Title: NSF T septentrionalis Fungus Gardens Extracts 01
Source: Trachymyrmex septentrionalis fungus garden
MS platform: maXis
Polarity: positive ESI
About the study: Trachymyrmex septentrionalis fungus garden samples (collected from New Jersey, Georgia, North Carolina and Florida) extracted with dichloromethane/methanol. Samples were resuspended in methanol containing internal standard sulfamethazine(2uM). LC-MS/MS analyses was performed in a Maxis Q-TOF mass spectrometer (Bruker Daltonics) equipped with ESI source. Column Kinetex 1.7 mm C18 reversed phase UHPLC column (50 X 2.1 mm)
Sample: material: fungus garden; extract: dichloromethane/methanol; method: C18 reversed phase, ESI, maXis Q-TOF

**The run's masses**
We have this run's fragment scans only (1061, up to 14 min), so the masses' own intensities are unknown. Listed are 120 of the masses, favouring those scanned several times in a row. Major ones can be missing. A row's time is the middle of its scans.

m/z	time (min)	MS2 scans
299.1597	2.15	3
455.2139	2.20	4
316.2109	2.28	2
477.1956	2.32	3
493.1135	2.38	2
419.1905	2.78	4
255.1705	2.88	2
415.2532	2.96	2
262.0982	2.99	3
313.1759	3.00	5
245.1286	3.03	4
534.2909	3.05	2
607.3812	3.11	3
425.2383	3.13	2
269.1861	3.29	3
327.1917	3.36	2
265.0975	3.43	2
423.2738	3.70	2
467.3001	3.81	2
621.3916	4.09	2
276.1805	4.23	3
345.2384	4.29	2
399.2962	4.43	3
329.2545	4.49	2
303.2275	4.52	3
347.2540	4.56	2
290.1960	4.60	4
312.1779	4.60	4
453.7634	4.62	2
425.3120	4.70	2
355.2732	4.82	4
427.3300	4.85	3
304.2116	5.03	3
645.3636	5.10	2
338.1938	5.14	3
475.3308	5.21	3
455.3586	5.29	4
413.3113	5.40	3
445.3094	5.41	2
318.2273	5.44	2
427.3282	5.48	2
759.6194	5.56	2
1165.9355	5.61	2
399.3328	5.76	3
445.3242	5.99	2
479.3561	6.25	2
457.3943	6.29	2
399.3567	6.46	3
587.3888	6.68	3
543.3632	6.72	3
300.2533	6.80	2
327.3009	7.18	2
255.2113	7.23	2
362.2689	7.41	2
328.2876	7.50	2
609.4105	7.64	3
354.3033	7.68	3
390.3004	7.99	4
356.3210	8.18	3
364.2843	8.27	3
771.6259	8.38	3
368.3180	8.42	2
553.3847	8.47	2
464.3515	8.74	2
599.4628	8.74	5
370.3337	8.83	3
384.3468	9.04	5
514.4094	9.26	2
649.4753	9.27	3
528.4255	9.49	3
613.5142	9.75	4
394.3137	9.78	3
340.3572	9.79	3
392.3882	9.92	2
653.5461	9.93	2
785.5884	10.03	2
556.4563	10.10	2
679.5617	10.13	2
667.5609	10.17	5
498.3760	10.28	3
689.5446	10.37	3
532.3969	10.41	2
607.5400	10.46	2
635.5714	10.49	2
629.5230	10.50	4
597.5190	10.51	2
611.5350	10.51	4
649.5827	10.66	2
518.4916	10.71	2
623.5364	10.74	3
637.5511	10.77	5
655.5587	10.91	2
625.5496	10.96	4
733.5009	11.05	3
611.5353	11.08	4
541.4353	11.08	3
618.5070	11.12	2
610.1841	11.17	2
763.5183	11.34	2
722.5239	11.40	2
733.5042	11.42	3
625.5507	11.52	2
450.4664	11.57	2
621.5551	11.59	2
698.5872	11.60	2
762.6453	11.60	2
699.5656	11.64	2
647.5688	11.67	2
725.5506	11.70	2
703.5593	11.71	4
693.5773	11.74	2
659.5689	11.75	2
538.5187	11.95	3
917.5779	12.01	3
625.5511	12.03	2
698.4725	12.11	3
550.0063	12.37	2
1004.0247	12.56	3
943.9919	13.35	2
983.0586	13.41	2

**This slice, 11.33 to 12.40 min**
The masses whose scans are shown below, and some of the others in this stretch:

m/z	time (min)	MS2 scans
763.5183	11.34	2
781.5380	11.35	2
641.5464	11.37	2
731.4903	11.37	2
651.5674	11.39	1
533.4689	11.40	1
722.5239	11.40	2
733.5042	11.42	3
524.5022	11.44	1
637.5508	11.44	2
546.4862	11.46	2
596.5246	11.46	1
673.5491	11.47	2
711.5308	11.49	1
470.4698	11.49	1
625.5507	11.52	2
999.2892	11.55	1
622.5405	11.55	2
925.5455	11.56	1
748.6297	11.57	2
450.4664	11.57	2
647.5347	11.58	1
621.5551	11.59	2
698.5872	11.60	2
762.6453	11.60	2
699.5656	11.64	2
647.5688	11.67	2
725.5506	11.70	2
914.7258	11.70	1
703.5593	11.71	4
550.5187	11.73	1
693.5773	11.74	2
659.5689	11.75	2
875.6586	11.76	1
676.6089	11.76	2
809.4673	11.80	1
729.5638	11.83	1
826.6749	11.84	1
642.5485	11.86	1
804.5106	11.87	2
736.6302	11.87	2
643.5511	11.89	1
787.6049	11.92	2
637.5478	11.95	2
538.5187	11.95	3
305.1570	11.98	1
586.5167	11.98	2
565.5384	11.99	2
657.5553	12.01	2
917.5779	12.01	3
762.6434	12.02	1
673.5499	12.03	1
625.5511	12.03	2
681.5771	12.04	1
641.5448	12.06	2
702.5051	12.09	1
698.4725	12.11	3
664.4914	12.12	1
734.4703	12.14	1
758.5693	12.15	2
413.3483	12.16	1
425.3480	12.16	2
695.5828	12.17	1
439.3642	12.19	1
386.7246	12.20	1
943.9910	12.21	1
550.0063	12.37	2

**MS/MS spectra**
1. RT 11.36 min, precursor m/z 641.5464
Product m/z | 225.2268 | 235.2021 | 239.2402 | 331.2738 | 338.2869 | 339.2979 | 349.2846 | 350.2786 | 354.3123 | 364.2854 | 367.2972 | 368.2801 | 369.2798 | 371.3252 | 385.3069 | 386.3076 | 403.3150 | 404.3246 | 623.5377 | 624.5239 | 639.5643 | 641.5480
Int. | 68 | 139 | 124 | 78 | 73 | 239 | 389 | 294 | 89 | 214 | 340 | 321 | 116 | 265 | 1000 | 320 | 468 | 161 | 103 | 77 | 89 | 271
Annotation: Fragment formulas: 403.3150 C21H43N2O5+, 385.3069 C21H41N2O4+. Likely formula C37H72N2O6 ([M+H]+, ion C37H73N2O6+).

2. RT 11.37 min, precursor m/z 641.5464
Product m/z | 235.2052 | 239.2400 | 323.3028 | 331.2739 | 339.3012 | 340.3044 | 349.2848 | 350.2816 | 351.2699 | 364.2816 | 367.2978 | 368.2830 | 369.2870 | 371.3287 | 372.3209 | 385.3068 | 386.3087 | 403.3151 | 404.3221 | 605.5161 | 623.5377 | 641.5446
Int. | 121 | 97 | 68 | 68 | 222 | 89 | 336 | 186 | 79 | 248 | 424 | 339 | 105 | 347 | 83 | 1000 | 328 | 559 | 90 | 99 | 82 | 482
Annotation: Fragments: 403.3151 C21H43N2O5+, 385.3068 C21H41N2O4+. Likely formula C37H72N2O6 ([M+H]+, ion C37H73N2O6+).

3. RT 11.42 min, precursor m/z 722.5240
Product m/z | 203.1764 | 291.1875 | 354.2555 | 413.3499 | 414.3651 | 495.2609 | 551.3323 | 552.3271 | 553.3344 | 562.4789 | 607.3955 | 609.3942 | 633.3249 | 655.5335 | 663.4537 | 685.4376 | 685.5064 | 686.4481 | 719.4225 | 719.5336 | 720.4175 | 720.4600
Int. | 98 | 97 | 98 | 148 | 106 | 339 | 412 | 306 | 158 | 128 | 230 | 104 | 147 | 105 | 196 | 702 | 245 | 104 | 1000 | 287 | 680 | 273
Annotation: Tentative composition C45H73NO4P+. This ion alone may not settle the call. Some main peaks are unassigned, so the spectrum may be mixed.

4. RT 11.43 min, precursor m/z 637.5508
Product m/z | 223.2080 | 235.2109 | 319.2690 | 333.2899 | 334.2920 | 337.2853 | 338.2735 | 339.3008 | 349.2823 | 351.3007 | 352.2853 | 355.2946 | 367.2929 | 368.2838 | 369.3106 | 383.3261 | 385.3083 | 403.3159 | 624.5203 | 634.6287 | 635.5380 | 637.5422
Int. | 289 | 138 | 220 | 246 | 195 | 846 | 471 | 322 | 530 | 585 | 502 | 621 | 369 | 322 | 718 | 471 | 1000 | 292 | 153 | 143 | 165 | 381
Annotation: Tentative composition C38H73N2O5+. A better scan would help confirm this.

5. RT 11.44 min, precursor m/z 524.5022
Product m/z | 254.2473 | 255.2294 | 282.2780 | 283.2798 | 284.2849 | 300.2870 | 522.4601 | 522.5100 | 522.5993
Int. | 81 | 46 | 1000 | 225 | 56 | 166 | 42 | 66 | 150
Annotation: Fragment formulas: 282.2780 C18H36NO+, 254.2473 C16H32NO+. Tentative composition C33H66NO3+.

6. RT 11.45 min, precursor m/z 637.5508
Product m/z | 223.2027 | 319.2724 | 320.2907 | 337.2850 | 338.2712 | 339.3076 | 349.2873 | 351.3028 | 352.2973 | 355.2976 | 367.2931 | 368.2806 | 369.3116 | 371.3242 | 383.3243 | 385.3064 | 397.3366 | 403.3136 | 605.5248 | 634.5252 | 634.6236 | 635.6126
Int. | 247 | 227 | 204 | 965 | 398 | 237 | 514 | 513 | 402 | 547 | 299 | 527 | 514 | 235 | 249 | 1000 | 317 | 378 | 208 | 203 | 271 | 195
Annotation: Assigned product ions: 385.3064 C21H41N2O4+, 368.2806 C21H38NO4+, 337.2850 C20H37N2O2+. Tentative composition C38H73N2O5+.

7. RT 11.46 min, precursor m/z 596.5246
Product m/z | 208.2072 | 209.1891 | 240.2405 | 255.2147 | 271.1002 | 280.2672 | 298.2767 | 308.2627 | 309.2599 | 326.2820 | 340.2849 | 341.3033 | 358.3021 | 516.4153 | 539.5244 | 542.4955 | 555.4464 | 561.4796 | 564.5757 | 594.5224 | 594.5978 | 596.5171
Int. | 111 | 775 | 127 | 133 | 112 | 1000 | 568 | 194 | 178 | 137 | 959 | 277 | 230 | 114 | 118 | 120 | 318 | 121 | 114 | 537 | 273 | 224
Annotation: Fragment formulas: 341.3033 C21H41O3+, 340.2849 C20H38NO3+, 209.1891 C14H25O+. Tentative composition C36H70NO5+.

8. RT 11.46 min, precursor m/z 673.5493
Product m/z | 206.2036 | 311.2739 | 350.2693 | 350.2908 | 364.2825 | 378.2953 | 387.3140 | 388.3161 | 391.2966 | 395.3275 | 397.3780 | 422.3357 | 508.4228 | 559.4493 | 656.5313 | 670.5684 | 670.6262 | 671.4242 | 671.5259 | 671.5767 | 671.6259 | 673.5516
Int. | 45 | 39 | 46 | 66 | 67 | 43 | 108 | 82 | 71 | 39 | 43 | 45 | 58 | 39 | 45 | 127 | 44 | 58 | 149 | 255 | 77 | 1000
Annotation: Ion formula C39H74N2NaO5+; adduct and structure open. This ion alone may not settle the call.

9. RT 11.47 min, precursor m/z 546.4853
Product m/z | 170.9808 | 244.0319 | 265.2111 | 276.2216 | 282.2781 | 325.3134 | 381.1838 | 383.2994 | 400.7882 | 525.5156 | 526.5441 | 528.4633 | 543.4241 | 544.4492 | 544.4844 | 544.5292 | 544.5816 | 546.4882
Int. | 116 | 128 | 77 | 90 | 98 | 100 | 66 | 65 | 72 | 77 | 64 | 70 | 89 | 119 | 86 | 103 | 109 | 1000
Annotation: Tentative composition C33H65NNaO3+. This ion alone may not settle the call.

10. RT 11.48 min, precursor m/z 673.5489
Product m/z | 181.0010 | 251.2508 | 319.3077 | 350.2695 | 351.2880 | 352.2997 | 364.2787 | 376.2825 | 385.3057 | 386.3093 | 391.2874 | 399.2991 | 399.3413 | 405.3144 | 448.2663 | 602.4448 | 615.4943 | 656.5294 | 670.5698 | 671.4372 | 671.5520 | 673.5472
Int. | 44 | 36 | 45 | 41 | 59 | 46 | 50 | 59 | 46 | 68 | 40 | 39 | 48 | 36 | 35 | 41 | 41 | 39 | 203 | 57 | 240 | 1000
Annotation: Ion formula C39H74N2NaO5+; adduct and structure open. This ion alone may not settle the call.

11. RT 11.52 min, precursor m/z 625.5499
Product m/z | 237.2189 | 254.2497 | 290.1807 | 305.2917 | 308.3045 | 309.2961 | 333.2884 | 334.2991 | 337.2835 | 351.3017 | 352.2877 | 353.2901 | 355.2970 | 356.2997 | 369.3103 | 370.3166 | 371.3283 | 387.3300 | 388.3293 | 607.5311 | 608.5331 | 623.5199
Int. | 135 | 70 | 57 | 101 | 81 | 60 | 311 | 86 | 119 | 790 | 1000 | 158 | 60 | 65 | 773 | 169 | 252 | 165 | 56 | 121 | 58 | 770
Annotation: Tentative composition C37H73N2O5+. A better scan would help confirm this.

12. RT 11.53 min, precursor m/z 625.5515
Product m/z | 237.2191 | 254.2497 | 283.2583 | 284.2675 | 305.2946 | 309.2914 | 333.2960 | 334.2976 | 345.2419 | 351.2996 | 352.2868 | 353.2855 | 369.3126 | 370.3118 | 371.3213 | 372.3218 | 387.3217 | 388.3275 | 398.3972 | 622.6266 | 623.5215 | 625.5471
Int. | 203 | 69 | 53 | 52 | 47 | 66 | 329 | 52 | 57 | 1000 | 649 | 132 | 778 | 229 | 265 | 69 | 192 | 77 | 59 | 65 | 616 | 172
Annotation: Tentative composition C37H73N2O5+. A better scan would help confirm this.

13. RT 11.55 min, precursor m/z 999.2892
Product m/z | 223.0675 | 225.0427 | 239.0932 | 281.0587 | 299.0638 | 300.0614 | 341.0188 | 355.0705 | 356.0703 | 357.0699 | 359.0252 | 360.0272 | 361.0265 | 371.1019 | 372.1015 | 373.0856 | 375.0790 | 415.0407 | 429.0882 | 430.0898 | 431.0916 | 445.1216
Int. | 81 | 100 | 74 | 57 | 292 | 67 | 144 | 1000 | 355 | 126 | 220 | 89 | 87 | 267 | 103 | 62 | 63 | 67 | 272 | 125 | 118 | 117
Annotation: Likely siloxane background ion.

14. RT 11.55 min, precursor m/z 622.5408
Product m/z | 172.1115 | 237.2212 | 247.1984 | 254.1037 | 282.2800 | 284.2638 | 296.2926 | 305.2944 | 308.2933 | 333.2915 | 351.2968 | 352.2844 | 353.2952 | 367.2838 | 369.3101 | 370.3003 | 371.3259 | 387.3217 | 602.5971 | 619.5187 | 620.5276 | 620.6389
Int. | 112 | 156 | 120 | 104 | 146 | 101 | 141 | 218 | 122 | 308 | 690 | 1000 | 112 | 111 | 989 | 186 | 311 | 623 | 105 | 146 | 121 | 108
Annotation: Peaks explained: 352.2844 C21H38NO3+, 237.2212 C16H29O+. Tentative composition C38H72NO5+.

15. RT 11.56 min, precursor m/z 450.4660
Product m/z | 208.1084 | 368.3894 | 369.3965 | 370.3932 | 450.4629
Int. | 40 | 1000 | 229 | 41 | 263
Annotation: Likely formula C30H59NO ([M+H]+, ion C30H60NO+). Likely class: Fatty Acyls.

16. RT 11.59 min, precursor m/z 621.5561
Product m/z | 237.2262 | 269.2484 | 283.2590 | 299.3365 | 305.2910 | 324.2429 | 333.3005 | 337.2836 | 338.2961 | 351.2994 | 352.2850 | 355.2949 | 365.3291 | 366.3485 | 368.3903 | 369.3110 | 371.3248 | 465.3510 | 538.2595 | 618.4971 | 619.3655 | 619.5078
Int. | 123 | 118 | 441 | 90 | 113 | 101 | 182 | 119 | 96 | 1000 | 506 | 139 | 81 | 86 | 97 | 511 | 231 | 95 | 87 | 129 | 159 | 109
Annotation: Tentative formulas, best first: C38H73N2O4+ 0.70. Under C38H73N2O4+: assigned product ions: 371.3248 C21H43N2O3+, 369.3110 C21H41N2O3+, 355.2949 C20H39N2O3+, 352.2850 C21H38NO3+, 351.2994 C21H39N2O2+, 333.3005 C19H41O4+.

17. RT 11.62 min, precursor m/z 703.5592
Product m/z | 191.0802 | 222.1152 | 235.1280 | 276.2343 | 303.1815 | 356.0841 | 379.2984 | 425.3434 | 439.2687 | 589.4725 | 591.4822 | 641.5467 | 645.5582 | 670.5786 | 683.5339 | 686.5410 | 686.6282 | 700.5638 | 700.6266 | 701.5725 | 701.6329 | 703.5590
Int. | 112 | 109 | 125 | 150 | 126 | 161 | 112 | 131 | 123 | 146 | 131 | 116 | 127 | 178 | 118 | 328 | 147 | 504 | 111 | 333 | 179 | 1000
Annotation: Tentative composition C40H76N2NaO6+. This ion alone may not settle the call.

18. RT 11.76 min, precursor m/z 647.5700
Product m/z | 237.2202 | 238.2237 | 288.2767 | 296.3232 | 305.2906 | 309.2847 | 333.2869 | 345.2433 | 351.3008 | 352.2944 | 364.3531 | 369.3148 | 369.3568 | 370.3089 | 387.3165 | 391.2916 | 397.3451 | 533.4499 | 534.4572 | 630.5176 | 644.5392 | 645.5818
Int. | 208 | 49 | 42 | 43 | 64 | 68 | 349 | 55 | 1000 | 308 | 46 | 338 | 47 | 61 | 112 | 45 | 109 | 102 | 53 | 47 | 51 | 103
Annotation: Tentative composition C40H75N2O4+. This ion alone may not settle the call.

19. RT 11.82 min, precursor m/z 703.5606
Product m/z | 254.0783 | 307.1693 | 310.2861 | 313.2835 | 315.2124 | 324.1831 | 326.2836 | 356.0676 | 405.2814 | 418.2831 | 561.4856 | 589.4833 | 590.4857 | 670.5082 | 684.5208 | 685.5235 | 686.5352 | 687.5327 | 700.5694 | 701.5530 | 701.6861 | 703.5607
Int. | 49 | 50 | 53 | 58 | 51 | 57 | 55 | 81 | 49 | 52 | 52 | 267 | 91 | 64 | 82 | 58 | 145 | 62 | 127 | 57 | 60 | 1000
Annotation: Tentative composition C40H76N2NaO6+. This ion alone may not settle the call.

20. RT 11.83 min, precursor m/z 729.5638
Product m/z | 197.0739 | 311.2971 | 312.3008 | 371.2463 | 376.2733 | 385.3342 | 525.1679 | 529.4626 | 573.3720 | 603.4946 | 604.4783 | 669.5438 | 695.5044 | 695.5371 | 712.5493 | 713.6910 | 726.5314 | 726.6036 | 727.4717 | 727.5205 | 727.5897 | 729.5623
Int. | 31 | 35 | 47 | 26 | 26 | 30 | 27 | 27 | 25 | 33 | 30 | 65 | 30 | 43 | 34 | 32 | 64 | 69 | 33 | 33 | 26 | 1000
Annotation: Tentative composition C43H78NaO7+. This ion alone may not settle the call.

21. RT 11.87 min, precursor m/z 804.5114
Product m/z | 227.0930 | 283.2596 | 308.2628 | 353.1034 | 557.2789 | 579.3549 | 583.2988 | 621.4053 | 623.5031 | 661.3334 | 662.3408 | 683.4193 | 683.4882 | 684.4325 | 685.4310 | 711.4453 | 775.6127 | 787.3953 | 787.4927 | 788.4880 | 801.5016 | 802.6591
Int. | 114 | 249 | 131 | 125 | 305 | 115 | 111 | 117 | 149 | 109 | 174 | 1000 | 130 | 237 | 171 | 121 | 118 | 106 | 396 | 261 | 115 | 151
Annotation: Tentative composition C41H74NO14+. This ion alone may not settle the call.

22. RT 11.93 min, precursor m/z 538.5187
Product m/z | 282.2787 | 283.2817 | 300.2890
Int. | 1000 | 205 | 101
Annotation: Fragments: 300.2890 C18H38NO2+, 282.2787 C18H36NO+. Likely formula C34H67NO3 ([M+H]+, ion C34H68NO3+). Likely class: Fatty Acyls.
Candidates for C34H67NO3 [M+H]+, with the chance of each: 2-(hexadecanoylamino)ethyl hexadecanoate, CCCCCCCCCCCCCCCC(=O)NCCOC(=O)CCCCCCCCCCCCCCC (25%); N-hexadecanoyl-N-(2-hydroxyethyl)hexadecanamide, CCCCCCCCCCCCCCCC(=O)N(CCO)C(=O)CCCCCCCCCCCCCCC (6%); something else (69%)

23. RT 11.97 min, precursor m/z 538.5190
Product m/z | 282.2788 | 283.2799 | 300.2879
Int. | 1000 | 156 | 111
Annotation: Likely formula C34H67NO3 ([M+H]+, ion C34H68NO3+). Likely class: Fatty Acyls.
Candidates for C34H67NO3 [M+H]+, with the chance of each: 2-(hexadecanoylamino)ethyl hexadecanoate, CCCCCCCCCCCCCCCC(=O)NCCOC(=O)CCCCCCCCCCCCCCC (25%); N-hexadecanoyl-N-(2-hydroxyethyl)hexadecanamide, CCCCCCCCCCCCCCCC(=O)N(CCO)C(=O)CCCCCCCCCCCCCCC (6%); something else (69%)

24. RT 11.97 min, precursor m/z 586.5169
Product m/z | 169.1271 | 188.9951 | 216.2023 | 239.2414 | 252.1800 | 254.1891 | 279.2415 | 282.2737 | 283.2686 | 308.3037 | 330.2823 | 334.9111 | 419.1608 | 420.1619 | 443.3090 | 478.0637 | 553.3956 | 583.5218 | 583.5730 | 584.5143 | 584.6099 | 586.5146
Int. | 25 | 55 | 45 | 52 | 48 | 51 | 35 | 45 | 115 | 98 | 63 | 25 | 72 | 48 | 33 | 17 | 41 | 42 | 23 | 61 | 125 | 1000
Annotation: Ion formula C36H69NNaO3+; adduct and structure open. This ion alone may not settle the call.

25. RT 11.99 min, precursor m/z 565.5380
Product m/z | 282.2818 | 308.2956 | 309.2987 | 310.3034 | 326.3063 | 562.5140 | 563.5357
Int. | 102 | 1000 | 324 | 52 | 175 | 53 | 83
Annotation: Tentative composition C36H70NO3+. The selected precursor is its M+1 isotope peak.

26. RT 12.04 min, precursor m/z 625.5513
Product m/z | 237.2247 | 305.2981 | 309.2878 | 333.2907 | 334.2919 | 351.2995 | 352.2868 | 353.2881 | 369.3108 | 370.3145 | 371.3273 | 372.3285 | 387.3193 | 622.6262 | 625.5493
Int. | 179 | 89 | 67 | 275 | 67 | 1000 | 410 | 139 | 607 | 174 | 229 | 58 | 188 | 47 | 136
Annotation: Tentative formulas, best first: C37H73N2O5+ 0.29.

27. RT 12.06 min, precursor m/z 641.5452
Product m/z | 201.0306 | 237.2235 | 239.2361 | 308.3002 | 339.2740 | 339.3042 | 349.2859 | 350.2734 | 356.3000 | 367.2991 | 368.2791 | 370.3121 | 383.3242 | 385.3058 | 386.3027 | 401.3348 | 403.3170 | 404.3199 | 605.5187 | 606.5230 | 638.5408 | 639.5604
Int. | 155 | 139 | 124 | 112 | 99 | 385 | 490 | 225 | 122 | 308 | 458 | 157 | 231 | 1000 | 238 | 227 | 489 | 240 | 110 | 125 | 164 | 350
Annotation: Fragments: 385.3058 C21H41N2O4+, 349.2859 C21H37N2O2+. Tentative composition C37H73N2O6+.

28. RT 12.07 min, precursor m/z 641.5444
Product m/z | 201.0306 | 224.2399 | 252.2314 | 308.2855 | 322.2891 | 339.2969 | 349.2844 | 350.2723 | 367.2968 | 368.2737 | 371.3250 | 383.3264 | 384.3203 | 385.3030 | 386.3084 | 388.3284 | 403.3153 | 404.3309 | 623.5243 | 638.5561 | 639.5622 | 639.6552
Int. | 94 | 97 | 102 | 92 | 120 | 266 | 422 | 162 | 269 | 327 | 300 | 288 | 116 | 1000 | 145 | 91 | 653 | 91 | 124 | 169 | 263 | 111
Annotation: Tentative composition C37H73N2O6+. A better scan would help confirm this.

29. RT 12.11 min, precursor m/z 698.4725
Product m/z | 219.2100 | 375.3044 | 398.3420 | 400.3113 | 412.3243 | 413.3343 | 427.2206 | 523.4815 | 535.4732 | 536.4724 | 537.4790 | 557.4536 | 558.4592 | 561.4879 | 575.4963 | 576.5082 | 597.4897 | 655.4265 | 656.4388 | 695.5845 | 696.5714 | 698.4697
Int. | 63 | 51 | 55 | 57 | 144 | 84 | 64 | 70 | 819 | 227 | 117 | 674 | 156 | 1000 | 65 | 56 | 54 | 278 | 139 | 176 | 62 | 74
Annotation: Assigned product ions: 557.4536 C34H62NaO4+, 535.4732 C34H63O4+. Probably PE 31:1, C36H70NO8P, as [M+Na]+.

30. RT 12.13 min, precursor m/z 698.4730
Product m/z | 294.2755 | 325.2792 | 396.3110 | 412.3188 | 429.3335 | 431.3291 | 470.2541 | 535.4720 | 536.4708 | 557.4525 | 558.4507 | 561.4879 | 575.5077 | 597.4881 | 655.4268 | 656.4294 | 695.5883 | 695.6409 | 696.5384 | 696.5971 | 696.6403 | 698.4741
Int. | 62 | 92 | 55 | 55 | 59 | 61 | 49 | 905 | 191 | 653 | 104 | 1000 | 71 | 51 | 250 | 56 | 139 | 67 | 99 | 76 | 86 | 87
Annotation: Assigned ions: 557.4525 C34H62NaO4+, 535.4720 C34H63O4+, 431.3291 C24H48O4P+, 294.2755 C17H37NNaO+. Probably PE 31:1, C36H70NO8P, as [M+Na]+.

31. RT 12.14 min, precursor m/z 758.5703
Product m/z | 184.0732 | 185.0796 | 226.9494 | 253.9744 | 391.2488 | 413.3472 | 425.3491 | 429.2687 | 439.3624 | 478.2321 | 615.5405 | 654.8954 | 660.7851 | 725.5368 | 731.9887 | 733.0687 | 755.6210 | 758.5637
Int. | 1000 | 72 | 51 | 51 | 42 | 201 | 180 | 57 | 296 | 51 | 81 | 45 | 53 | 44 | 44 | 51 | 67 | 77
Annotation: Peaks explained: 391.2488 C23H35O5+, 184.0732 C5H15NO4P+. Level 3: PC 34:2 | C42H80NO8P | [M+H]+.

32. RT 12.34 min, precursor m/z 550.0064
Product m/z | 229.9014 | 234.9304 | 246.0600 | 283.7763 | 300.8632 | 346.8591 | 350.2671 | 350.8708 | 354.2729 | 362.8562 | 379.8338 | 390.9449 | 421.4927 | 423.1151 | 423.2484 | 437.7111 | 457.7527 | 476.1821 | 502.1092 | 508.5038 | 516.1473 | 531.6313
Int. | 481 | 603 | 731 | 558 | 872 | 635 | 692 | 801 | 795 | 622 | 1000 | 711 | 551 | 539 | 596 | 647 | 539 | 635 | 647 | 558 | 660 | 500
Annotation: Likely inorganic or metal-containing ion.

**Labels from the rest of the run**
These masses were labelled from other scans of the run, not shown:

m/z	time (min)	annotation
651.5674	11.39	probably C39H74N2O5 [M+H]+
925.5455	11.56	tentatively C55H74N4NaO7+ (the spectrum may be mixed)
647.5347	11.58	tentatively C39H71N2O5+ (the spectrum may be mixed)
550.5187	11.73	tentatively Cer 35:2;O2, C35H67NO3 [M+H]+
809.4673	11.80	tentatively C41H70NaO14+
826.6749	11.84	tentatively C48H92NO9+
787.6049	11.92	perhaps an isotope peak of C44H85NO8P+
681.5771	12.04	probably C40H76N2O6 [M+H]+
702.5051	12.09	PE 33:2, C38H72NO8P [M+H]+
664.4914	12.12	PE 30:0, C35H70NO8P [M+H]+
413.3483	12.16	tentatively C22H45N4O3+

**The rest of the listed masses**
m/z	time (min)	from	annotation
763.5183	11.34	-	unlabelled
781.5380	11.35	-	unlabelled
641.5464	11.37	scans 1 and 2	probably C37H72N2O6 [M+H]+
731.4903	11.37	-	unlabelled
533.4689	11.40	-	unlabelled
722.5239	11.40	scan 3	tentatively C45H73NO4P+ (the spectrum may be mixed)
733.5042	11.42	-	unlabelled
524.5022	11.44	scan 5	tentatively C33H66NO3+
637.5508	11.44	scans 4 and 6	tentatively C38H73N2O5+
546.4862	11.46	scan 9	tentatively C33H65NNaO3+
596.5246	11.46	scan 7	tentatively C36H70NO5+
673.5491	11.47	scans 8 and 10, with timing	probably [M+Na]+ of the molecule that gives 651.5674 (C39H74N2O5)
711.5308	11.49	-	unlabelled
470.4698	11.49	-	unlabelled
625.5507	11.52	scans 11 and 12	tentatively C37H73N2O5+
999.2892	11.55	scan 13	probably a siloxane background ion
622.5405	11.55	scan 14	tentatively C38H72NO5+
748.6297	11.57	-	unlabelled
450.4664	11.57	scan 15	probably C30H59NO [M+H]+
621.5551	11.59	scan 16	unlabelled
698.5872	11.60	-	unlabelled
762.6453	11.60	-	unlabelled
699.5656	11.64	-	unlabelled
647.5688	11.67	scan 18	tentatively C40H75N2O4+
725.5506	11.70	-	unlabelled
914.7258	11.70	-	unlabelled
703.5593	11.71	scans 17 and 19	tentatively C40H76N2NaO6+
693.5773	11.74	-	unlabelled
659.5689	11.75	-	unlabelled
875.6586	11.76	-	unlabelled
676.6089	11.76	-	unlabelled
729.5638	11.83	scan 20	tentatively C43H78NaO7+
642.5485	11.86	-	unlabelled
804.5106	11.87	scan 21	tentatively C41H74NO14+
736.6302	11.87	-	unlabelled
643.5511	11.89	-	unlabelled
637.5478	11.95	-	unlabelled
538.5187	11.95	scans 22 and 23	probably C34H67NO3 [M+H]+
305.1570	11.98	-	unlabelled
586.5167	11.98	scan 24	probably C36H69NNaO3+
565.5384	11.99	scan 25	perhaps an isotope peak of C36H70NO3+
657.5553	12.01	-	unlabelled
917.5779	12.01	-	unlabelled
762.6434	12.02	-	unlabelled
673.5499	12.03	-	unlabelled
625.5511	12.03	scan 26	unlabelled
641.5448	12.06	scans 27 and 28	tentatively C37H73N2O6+
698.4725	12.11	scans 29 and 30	likely PE 31:1, C36H70NO8P [M+Na]+
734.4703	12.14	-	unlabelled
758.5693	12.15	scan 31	PC 34:2, C42H80NO8P [M+H]+
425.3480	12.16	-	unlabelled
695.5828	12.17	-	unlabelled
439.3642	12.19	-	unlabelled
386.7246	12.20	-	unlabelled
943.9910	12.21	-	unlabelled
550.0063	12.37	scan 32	probably an inorganic or metal-containing ion

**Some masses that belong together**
- At 11.39 min, 2 masses probably come from one molecule, C39H74N2O5: 651.5674 [M+H]+ and 673.5491 [M+Na]+.